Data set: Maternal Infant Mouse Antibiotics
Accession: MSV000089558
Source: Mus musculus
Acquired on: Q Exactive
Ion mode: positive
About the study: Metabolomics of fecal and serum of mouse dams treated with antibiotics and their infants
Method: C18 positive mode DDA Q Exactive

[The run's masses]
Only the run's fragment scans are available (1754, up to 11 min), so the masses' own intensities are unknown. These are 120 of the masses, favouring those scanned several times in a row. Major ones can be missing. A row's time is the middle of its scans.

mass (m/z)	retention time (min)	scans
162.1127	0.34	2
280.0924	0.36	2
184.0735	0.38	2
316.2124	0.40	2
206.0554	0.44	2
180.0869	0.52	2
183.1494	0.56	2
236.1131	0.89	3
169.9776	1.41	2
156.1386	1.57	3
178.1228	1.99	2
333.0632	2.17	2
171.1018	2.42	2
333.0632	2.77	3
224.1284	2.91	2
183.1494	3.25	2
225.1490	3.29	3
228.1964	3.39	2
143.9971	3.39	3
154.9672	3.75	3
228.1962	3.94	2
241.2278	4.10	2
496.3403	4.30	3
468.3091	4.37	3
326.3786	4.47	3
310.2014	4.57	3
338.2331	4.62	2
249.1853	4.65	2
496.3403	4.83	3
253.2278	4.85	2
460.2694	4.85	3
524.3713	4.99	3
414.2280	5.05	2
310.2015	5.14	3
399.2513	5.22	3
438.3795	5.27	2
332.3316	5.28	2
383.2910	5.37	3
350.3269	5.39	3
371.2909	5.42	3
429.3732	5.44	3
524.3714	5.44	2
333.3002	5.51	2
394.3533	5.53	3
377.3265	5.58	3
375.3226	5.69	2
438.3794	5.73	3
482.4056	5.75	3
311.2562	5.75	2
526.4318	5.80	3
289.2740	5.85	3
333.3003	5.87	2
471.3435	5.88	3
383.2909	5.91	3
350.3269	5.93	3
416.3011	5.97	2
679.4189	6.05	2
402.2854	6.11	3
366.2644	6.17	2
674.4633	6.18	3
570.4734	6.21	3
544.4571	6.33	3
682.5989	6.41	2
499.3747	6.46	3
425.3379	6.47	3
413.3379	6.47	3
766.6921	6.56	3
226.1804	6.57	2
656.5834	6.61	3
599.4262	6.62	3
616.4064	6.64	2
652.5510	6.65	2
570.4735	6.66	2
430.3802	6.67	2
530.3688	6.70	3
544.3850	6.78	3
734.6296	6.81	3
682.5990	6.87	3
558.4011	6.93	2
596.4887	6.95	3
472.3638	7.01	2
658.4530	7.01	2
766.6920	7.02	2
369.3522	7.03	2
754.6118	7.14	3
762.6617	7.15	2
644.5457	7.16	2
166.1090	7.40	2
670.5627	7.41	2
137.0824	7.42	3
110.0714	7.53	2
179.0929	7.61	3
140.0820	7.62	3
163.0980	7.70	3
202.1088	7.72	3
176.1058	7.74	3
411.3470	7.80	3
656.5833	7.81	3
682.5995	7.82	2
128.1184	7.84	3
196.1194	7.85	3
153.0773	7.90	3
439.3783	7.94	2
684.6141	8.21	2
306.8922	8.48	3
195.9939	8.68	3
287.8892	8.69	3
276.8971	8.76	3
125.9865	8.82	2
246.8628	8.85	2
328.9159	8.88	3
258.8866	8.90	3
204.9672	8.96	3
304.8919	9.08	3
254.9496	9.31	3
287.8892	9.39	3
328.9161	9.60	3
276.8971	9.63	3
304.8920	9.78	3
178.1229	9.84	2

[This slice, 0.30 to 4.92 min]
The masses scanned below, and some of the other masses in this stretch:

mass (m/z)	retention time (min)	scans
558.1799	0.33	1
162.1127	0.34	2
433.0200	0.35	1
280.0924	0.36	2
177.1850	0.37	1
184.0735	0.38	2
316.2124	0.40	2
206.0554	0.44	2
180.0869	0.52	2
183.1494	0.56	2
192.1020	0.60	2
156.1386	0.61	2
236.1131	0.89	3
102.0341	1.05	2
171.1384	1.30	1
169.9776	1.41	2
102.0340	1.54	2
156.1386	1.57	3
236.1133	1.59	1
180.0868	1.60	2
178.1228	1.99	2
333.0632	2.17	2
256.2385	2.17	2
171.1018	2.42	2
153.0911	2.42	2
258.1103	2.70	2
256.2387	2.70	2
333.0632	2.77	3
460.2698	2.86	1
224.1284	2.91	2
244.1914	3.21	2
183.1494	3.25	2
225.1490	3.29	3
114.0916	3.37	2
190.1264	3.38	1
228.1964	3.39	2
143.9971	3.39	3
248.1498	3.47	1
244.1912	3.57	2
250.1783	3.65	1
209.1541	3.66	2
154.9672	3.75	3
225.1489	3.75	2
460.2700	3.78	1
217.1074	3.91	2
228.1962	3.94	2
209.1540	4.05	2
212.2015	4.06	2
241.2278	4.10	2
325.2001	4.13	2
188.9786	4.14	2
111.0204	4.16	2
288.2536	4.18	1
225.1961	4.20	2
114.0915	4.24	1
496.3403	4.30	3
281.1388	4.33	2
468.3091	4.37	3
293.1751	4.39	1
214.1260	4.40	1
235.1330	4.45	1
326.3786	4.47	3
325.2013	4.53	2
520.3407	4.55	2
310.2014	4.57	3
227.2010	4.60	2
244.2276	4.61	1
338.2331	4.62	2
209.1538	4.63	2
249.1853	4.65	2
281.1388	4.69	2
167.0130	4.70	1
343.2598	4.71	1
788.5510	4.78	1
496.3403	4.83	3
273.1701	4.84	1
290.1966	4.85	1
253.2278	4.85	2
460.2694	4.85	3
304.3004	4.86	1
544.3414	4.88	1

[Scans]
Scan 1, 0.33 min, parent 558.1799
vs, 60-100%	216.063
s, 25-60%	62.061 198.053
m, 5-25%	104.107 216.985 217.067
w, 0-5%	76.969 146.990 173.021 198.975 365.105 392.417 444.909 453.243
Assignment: Fragments with one fitting formula: 104.107 C5H14NO+, 62.061 C2H8NO+.

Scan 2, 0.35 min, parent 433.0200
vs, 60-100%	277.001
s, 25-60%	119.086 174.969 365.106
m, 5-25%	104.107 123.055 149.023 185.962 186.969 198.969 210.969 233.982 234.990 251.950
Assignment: Fragments with one fitting formula: 123.055 C6H7N2O+, 119.086 C9H11+, 104.107 C5H14NO+.

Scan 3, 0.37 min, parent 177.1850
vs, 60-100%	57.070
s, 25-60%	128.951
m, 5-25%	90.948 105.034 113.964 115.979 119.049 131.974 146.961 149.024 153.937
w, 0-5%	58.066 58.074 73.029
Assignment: Best ion formula, uncertain: C10H25O2+. Some main peaks are unassigned, so the spectrum may be mixed.

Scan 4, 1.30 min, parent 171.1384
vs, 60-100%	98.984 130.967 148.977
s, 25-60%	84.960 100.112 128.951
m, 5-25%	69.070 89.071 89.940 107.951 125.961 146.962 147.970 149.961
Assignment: Best ion formula, uncertain: C10H19O2+. This ion alone may not settle the call. Some main peaks are unassigned, so the spectrum may be mixed.

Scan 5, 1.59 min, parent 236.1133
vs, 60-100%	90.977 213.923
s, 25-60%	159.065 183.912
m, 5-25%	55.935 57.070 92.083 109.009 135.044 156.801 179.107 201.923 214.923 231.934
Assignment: The ion is C9H18NO6+. Some main peaks are unassigned, so the spectrum may be mixed.

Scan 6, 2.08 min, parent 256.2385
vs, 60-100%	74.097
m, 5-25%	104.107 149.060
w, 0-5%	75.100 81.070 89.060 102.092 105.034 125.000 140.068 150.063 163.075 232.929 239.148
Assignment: Formula candidates: C14H30N3O+, score 0.31. Fragments with one fitting formula: 104.107 C5H14NO+, 74.097 C4H12N+.

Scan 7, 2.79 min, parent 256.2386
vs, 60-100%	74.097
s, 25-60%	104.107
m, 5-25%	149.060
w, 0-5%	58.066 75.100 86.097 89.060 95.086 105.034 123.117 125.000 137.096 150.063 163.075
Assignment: Formula candidates: C14H30N3O+, score 0.38. Fragments with one fitting formula: 104.107 C5H14NO+, 74.097 C4H12N+.

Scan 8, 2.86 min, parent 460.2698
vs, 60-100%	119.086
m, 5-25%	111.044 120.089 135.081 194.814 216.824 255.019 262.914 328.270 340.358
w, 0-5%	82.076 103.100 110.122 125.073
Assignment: Formula candidates: C26H38NO6+, score 0.27. Fragments with one fitting formula: 135.081 C9H11O+, 119.086 C9H11+, 111.044 C6H7O2+.

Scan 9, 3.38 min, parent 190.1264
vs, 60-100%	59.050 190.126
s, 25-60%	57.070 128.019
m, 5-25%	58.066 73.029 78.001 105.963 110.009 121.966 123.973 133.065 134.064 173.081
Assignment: Best ion formula, uncertain: C9H20NOS+.
Peaks: m/z 57.070 C4H9+ (C5H11NOS lost); m/z 58.066 C3H8N+ (C6H12OS lost); m/z 59.050 C3H7O+ (C6H13NS lost); m/z 78.001 CH4NOS+ (C8H16 lost); m/z 134.064 C5H12NOS+ (C4H8 lost); m/z 190.126 C9H20NOS+ (precursor)
Possible structures for C9H19NOS [M+H]+ (probability): dibutylcarbamothioic S-acid, CCCCN(CCCC)C(=O)S (0.15); other (0.85)

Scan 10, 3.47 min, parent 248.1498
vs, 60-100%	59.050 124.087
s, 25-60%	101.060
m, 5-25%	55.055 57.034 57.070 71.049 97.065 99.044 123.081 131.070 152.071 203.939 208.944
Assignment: Likely formula C11H18O5 ([M+NH4]+, ion C11H22NO5+).
Peaks: m/z 55.055 C4H7+ (C7H15NO5 lost); m/z 57.034 C3H5O+ (C8H17NO4 lost); m/z 57.070 C4H9+ (C7H13NO5 lost); m/z 59.050 C3H7O+ (C8H15NO4 lost); m/z 71.049 C4H7O+ (C7H15NO4 lost); m/z 97.065 C6H9O+ (C5H13NO4 lost); m/z 99.044 C5H7O2+ (C6H15NO3 lost); m/z 101.060 C5H9O2+ (C6H13NO3 lost); m/z 123.081 C8H11O+; m/z 131.070 C6H11O3+ (C5H11NO2 lost); m/z 152.071 C8H10NO2+

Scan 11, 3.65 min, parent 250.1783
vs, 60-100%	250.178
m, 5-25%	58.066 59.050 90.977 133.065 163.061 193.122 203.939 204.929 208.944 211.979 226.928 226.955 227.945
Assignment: The ion is C13H25NNaO2+. This ion alone may not settle the call.

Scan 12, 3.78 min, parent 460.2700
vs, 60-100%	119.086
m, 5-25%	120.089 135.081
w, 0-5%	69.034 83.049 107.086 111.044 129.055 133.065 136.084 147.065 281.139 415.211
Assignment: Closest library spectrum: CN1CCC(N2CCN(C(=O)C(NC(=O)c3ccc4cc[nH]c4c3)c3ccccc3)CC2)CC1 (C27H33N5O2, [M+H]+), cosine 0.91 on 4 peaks; too weak to name it. Fragments with one fitting formula: 135.081 C9H11O+, 119.086 C9H11+.

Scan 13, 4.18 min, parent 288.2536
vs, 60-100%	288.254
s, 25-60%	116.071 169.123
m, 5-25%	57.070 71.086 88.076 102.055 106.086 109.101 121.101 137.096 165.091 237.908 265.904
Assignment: Best ion formula, uncertain: C16H34NO3+.
Peaks: m/z 57.070 C4H9+; m/z 71.086 C5H11+; m/z 88.076 C4H10NO+; m/z 102.055 C4H8NO2+ (C12H26O lost); m/z 106.086 C4H12NO2+ (C12H22O lost); m/z 109.101 C8H13+; m/z 116.071 C5H10NO2+ (C11H24O lost); m/z 121.101 C9H13+; m/z 137.096 C9H13O+; m/z 288.254 C16H34NO3+ (precursor)
Possible structures for C16H33NO3 [M+H]+ (probability): 2-(dodecylamino)-3-hydroxybutanoic acid, CCCCCCCCCCCCNC(C(=O)O)C(C)O (0.28); other (0.72)

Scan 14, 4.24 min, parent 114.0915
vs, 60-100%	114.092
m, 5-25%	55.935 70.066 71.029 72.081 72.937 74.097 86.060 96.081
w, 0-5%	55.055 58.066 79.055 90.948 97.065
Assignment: Likely formula C6H11NO ([M+H]+, ion C6H12NO+).
Peaks: m/z 55.055 C4H7+ (C2H5NO lost); m/z 58.066 C3H8N+ (C3H4O lost); m/z 70.066 C4H8N+ (C2H4O lost); m/z 72.081 C4H10N+ (C2H2O lost); m/z 79.055 C6H7+ (H2O + NH3 lost); m/z 86.060 C4H8NO+ (C2H4 lost); m/z 96.081 C6H10N+ (H2O lost); m/z 97.065 C6H9O+ (NH3 lost); m/z 114.092 C6H12NO+ (precursor)
Possible structures for C6H11NO [M+H]+ (probability): 3-iminohexan-2-one, CCCC(=N)C(C)=O (0.08); 2-Acetylpyrrolidine, CC(=O)C1CCCN1 (0.05); 5-iminohexan-2-one, CC(=N)CCC(C)=O (0.03); other (0.84)

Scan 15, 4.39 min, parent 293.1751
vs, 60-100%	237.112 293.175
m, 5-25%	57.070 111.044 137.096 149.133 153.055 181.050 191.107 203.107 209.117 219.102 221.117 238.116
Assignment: Likely formula C17H24O4 ([M+H]+, ion C17H25O4+).
Peaks: m/z 57.070 C4H9+; m/z 111.044 C6H7O2+ (C11H18O2 lost); m/z 137.096 C9H13O+ (C8H12O3 lost); m/z 149.133 C11H17+ (C6H8O4 lost); m/z 153.055 C8H9O3+ (C9H16O lost); m/z 181.050 C9H9O4+ (C8H16 lost); m/z 191.107 C12H15O2+ (C5H10O2 lost); m/z 203.107 C13H15O2+ (C4H10O2 lost); m/z 209.117 C12H17O3+ (C5H8O lost); m/z 219.102 C13H15O3+ (C4H10O lost); m/z 221.117 C13H17O3+ (C4H8O lost); m/z 237.112 C13H17O4+ (C4H8 lost); m/z 293.175 C17H25O4+ (precursor)

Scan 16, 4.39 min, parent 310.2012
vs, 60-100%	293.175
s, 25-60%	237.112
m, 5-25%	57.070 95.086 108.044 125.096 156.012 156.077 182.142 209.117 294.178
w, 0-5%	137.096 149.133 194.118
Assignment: Likely formula C17H24O4 ([M+NH4]+, ion C17H28NO4+).
Peaks: m/z 57.070 C4H9+; m/z 95.086 C7H11+; m/z 125.096 C8H13O+ (C9H15NO3 lost); m/z 137.096 C9H13O+ (C8H15NO3 lost); m/z 149.133 C11H17+ (C6H11NO4 lost); m/z 194.118 C11H16NO2+ (C6H12O2 lost); m/z 209.117 C12H17O3+ (C5H11NO lost); m/z 237.112 C13H17O4+ (C4H11N lost); m/z 293.175 C17H25O4+ (NH3 lost)

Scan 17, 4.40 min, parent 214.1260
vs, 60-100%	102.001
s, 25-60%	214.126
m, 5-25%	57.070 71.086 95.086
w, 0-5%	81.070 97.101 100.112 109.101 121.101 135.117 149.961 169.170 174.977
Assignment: Octhilinone, CCCCCCCCn1sccc1=O; C11H19NOS, [M+H]+. No standard was run.
Peaks: m/z 57.070 C4H9+ (C7H11NOS lost); m/z 71.086 C5H11+ (C6H9NOS lost); m/z 95.086 C7H11+ (C4H9NOS lost); m/z 102.001 C3H4NOS+ (C8H16 lost); m/z 214.126 C11H20NOS+ (precursor)
Possible structures for C11H19NOS [M+H]+ (probability): Octhilinone, CCCCCCCCn1sccc1=O (0.92); other (0.08)

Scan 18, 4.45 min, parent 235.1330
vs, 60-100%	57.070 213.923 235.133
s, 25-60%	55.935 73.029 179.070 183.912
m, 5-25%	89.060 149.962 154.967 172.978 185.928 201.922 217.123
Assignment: Likely formula C14H18O3 ([M+H]+, ion C14H19O3+).

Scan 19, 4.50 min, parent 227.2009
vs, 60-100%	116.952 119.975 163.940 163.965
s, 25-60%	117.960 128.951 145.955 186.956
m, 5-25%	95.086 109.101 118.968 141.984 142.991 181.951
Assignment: Likely formula C14H26O2 ([M+H]+, ion C14H27O2+). Some main peaks are unassigned, so the spectrum may be mixed.

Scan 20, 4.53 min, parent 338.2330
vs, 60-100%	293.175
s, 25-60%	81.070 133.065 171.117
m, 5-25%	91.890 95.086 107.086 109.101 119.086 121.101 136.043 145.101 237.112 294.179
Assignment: The ion is C19H32NO4+.
Peaks: m/z 81.070 C6H9+; m/z 95.086 C7H11+; m/z 107.086 C8H11+; m/z 109.101 C8H13+; m/z 119.086 C9H11+; m/z 121.101 C9H13+; m/z 133.065 C9H9O+; m/z 145.101 C11H13+ (C8H19NO4 lost); m/z 171.117 C13H15+; m/z 237.112 C13H17O4+ (C6H15N lost); m/z 293.175 C17H25O4+ (C2H7N lost)

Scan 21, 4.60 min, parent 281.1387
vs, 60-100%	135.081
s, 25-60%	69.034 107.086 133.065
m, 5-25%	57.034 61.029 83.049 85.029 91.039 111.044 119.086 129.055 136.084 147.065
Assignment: The ion is C15H21O5+.
Peaks: m/z 57.034 C3H5O+; m/z 61.029 C2H5O2+; m/z 69.034 C4H5O+; m/z 83.049 C5H7O+ (C10H14O4 lost); m/z 85.029 C4H5O2+ (C11H16O3 lost); m/z 91.039 C3H7O3+ (C12H14O2 lost); m/z 107.086 C8H11+ (C7H10O5 lost); m/z 111.044 C6H7O2+ (C9H14O3 lost); m/z 119.086 C9H11+ (C6H10O5 lost); m/z 129.055 C6H9O3+ (C9H12O2 lost); m/z 133.065 C9H9O+ (C6H12O4 lost); m/z 135.081 C9H11O+ (C6H10O4 lost); m/z 147.065 C6H11O4+ (C9H10O lost)

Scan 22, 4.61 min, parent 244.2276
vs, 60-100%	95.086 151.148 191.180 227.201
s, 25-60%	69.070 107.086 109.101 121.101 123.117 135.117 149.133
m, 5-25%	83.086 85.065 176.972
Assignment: Elutes with scan 19, and the two masses fit one molecule, C14H26O2, as [M+H]+ there and [M+NH4]+ here. So this ion is probably C14H30NO2+.
Peaks: m/z 69.070 C5H9+ (C9H21NO2 lost); m/z 83.086 C6H11+ (C8H19NO2 lost); m/z 85.065 C5H9O+ (C9H21NO lost); m/z 95.086 C7H11+; m/z 107.086 C8H11+; m/z 109.101 C8H13+; m/z 121.101 C9H13+; m/z 123.117 C9H15+; m/z 149.133 C11H17+; m/z 151.148 C11H19+; m/z 191.180 C14H23+ (2 H2O + NH3 lost); m/z 227.201 C14H27O2+ (NH3 lost)

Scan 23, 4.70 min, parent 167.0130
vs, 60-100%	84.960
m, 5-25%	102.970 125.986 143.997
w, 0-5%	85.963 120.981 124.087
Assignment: Reads as inorganic or metal-containing ion.

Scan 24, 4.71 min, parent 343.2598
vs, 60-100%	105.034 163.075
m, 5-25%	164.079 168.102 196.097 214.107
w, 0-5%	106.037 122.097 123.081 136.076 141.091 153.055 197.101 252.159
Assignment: Likely formula C18H31NO4 ([M+NH4]+, ion C18H35N2O4+).
Peaks: m/z 105.034 C7H5O+; m/z 163.075 C10H11O2+; m/z 168.102 C9H14NO2+ (C9H21NO2 lost); m/z 214.107 C10H16NO4+ (C8H19N lost)

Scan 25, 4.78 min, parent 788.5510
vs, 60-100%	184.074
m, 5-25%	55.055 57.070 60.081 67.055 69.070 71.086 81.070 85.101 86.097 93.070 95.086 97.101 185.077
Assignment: Fragments with one fitting formula: 97.101 C7H13+, 95.086 C7H11+, 93.070 C7H9+, 86.097 C5H12N+, 85.101 C6H13+, 81.070 C6H9+, 71.086 C5H11+, 69.070 C5H9+, 67.055 C5H7+, 60.081 C3H10N+, 57.070 C4H9+.

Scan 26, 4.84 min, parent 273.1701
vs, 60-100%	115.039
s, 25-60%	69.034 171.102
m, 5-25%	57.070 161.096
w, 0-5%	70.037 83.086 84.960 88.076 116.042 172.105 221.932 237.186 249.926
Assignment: Tentatively dibutyl oxolane-2,5-dicarboxylate, CCCCOC(=O)C1CCC(C(=O)OCCCC)O1 (C14H24O5, [M+H]+).
Peaks: m/z 57.070 C4H9+; m/z 69.034 C4H5O+; m/z 115.039 C5H7O3+ (C9H18O2 lost); m/z 161.096 C11H13O+; m/z 171.102 C9H15O3+ (C5H10O2 lost)
Possible structures for C14H24O5 [M+H]+ (probability): dibutyl oxolane-2,5-dicarboxylate, CCCCOC(=O)C1CCC(C(=O)OCCCC)O1 (0.52); bis(2-methylpropyl) oxolane-2,5-dicarboxylate, CC(C)COC(=O)C1CCC(C(=O)OCC(C)C)O1 (0.06); other (0.42)

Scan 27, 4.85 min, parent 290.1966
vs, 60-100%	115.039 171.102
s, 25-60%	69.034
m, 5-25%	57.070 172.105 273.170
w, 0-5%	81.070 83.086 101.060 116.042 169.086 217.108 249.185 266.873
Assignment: Comes out with scan 26, and the two masses fit one molecule, C14H24O5, as [M+H]+ there and [M+NH4]+ here. That would make the ion C14H28NO5+.
Peaks: m/z 57.070 C4H9+; m/z 69.034 C4H5O+; m/z 115.039 C5H7O3+ (C9H21NO2 lost); m/z 171.102 C9H15O3+ (C5H13NO2 lost); m/z 273.170 C14H25O5+ (NH3 lost)

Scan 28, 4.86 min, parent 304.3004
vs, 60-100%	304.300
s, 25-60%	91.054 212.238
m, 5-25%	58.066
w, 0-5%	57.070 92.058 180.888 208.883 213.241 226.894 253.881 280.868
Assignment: Benzododecinium, CCCCCCCCCCCC[N+](C)(C)Cc1ccccc1 or a close isomer (C21H38N, [M]+).
Peaks: m/z 58.066 C3H8N+; m/z 91.054 C7H7+; m/z 212.238 C14H30N+ (C7H8 lost); m/z 304.300 C21H38N+ (precursor)

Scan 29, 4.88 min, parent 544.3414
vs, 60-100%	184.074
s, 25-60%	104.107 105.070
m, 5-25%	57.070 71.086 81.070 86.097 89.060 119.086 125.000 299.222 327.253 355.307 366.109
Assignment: Fragments are those of a lysophosphatidylcholine. Mass fits LPC 20:4, C28H50NO7P, as [M+H]+.
Peaks: m/z 57.070 C4H9+; m/z 71.086 C5H11+; m/z 81.070 C6H9+; m/z 86.097 C5H12N+; m/z 104.107 C5H14NO+; m/z 105.070 C8H9+; m/z 119.086 C9H11+; m/z 125.000 C2H6O4P+; m/z 184.074 C5H15NO4P+; m/z 299.222 C17H31O4+; m/z 327.253 C19H35O4+

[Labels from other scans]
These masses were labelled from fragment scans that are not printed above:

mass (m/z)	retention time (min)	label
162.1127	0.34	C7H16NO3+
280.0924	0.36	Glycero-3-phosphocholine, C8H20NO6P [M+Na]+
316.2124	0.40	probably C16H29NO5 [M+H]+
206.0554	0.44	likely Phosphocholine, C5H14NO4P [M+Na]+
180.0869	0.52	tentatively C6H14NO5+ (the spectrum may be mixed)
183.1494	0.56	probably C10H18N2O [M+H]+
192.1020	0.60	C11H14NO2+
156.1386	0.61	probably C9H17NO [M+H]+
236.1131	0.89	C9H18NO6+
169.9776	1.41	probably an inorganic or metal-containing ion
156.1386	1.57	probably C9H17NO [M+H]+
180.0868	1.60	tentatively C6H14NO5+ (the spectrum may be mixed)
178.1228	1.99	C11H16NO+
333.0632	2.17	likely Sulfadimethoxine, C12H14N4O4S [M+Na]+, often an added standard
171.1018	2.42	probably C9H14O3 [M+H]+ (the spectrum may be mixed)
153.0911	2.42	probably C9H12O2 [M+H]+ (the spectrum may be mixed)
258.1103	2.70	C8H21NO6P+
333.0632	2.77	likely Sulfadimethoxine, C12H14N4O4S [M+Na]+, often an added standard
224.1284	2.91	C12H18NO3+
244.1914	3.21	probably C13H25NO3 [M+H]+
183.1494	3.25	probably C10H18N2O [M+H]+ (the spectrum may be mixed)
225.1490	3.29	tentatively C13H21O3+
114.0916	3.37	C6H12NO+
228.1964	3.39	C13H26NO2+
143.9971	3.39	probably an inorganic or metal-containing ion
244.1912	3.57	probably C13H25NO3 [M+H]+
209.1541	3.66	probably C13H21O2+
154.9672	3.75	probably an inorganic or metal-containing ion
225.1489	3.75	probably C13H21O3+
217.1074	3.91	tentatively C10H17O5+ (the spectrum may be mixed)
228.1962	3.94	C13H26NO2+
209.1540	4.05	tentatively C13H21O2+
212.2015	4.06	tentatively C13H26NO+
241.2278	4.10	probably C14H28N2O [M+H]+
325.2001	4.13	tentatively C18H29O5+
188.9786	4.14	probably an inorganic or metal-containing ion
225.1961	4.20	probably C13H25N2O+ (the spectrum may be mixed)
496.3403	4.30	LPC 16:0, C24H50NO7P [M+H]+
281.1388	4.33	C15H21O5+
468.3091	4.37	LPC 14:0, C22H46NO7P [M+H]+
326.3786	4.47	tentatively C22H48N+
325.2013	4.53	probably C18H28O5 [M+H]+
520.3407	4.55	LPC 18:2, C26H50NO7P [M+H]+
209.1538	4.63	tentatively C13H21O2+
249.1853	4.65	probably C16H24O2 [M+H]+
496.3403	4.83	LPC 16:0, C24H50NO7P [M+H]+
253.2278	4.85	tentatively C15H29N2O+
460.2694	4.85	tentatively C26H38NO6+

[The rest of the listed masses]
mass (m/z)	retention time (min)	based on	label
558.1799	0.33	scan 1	unknown
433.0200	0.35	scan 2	unknown
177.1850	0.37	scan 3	tentatively C10H25O2+ (the spectrum may be mixed)
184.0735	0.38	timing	probably [M+H]+ of the molecule that gives 206.0554 (likely Phosphocholine)
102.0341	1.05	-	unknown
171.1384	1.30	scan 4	tentatively C10H19O2+ (the spectrum may be mixed)
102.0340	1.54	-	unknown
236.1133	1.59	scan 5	probably C9H18NO6+ (the spectrum may be mixed)
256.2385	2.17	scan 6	unknown
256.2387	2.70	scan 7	unknown
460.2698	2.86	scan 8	unknown
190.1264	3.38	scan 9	tentatively C9H20NOS+
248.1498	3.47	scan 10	probably C11H18O5 [M+NH4]+
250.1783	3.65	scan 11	probably C13H25NNaO2+
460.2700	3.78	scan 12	unknown
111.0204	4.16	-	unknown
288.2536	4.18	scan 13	tentatively C16H34NO3+
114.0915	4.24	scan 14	probably C6H11NO [M+H]+
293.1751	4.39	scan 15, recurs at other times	probably C17H24O4 [M+H]+ (perhaps background, or a peak's tail)
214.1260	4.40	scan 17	Octhilinone, C11H19NOS [M+H]+, usually a lab contaminant
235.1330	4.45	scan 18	probably C14H18O3 [M+H]+
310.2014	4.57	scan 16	probably C17H24O4 [M+NH4]+
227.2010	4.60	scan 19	probably C14H26O2 [M+H]+ (the spectrum may be mixed)
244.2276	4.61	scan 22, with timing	probably [M+NH4]+ of the molecule that gives 227.2010 (C14H26O2)
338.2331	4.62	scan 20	C19H32NO4+
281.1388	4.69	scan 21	C15H21O5+
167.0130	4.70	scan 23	probably an inorganic or metal-containing ion
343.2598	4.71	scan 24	probably C18H31NO4 [M+NH4]+
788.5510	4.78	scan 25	unknown
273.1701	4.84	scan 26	tentatively dibutyl oxolane-2,5-dicarboxylate, C14H24O5 [M+H]+
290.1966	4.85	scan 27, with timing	probably [M+NH4]+ of the molecule that gives 273.1701 (tentatively dibutyl oxolane-2,5-dicarboxylate)
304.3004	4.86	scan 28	Benzododecinium or an isomer, C21H38N [M]+, usually a lab contaminant
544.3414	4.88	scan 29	LPC 20:4, C28H50NO7P [M+H]+

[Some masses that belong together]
- At 0.44 min, 2 masses probably come from one molecule, likely Phosphocholine (C5H14NO4P): 206.0554 [M+Na]+ and 184.0735 [M+H]+.
- At 4.60 min, 2 masses probably come from one molecule, C14H26O2: 227.2010 [M+H]+ and 244.2276 [M+NH4]+.
- At 4.84 min, 2 masses probably come from one molecule, tentatively dibutyl oxolane-2,5-dicarboxylate (C14H24O5): 273.1701 [M+H]+ and 290.1966 [M+NH4]+.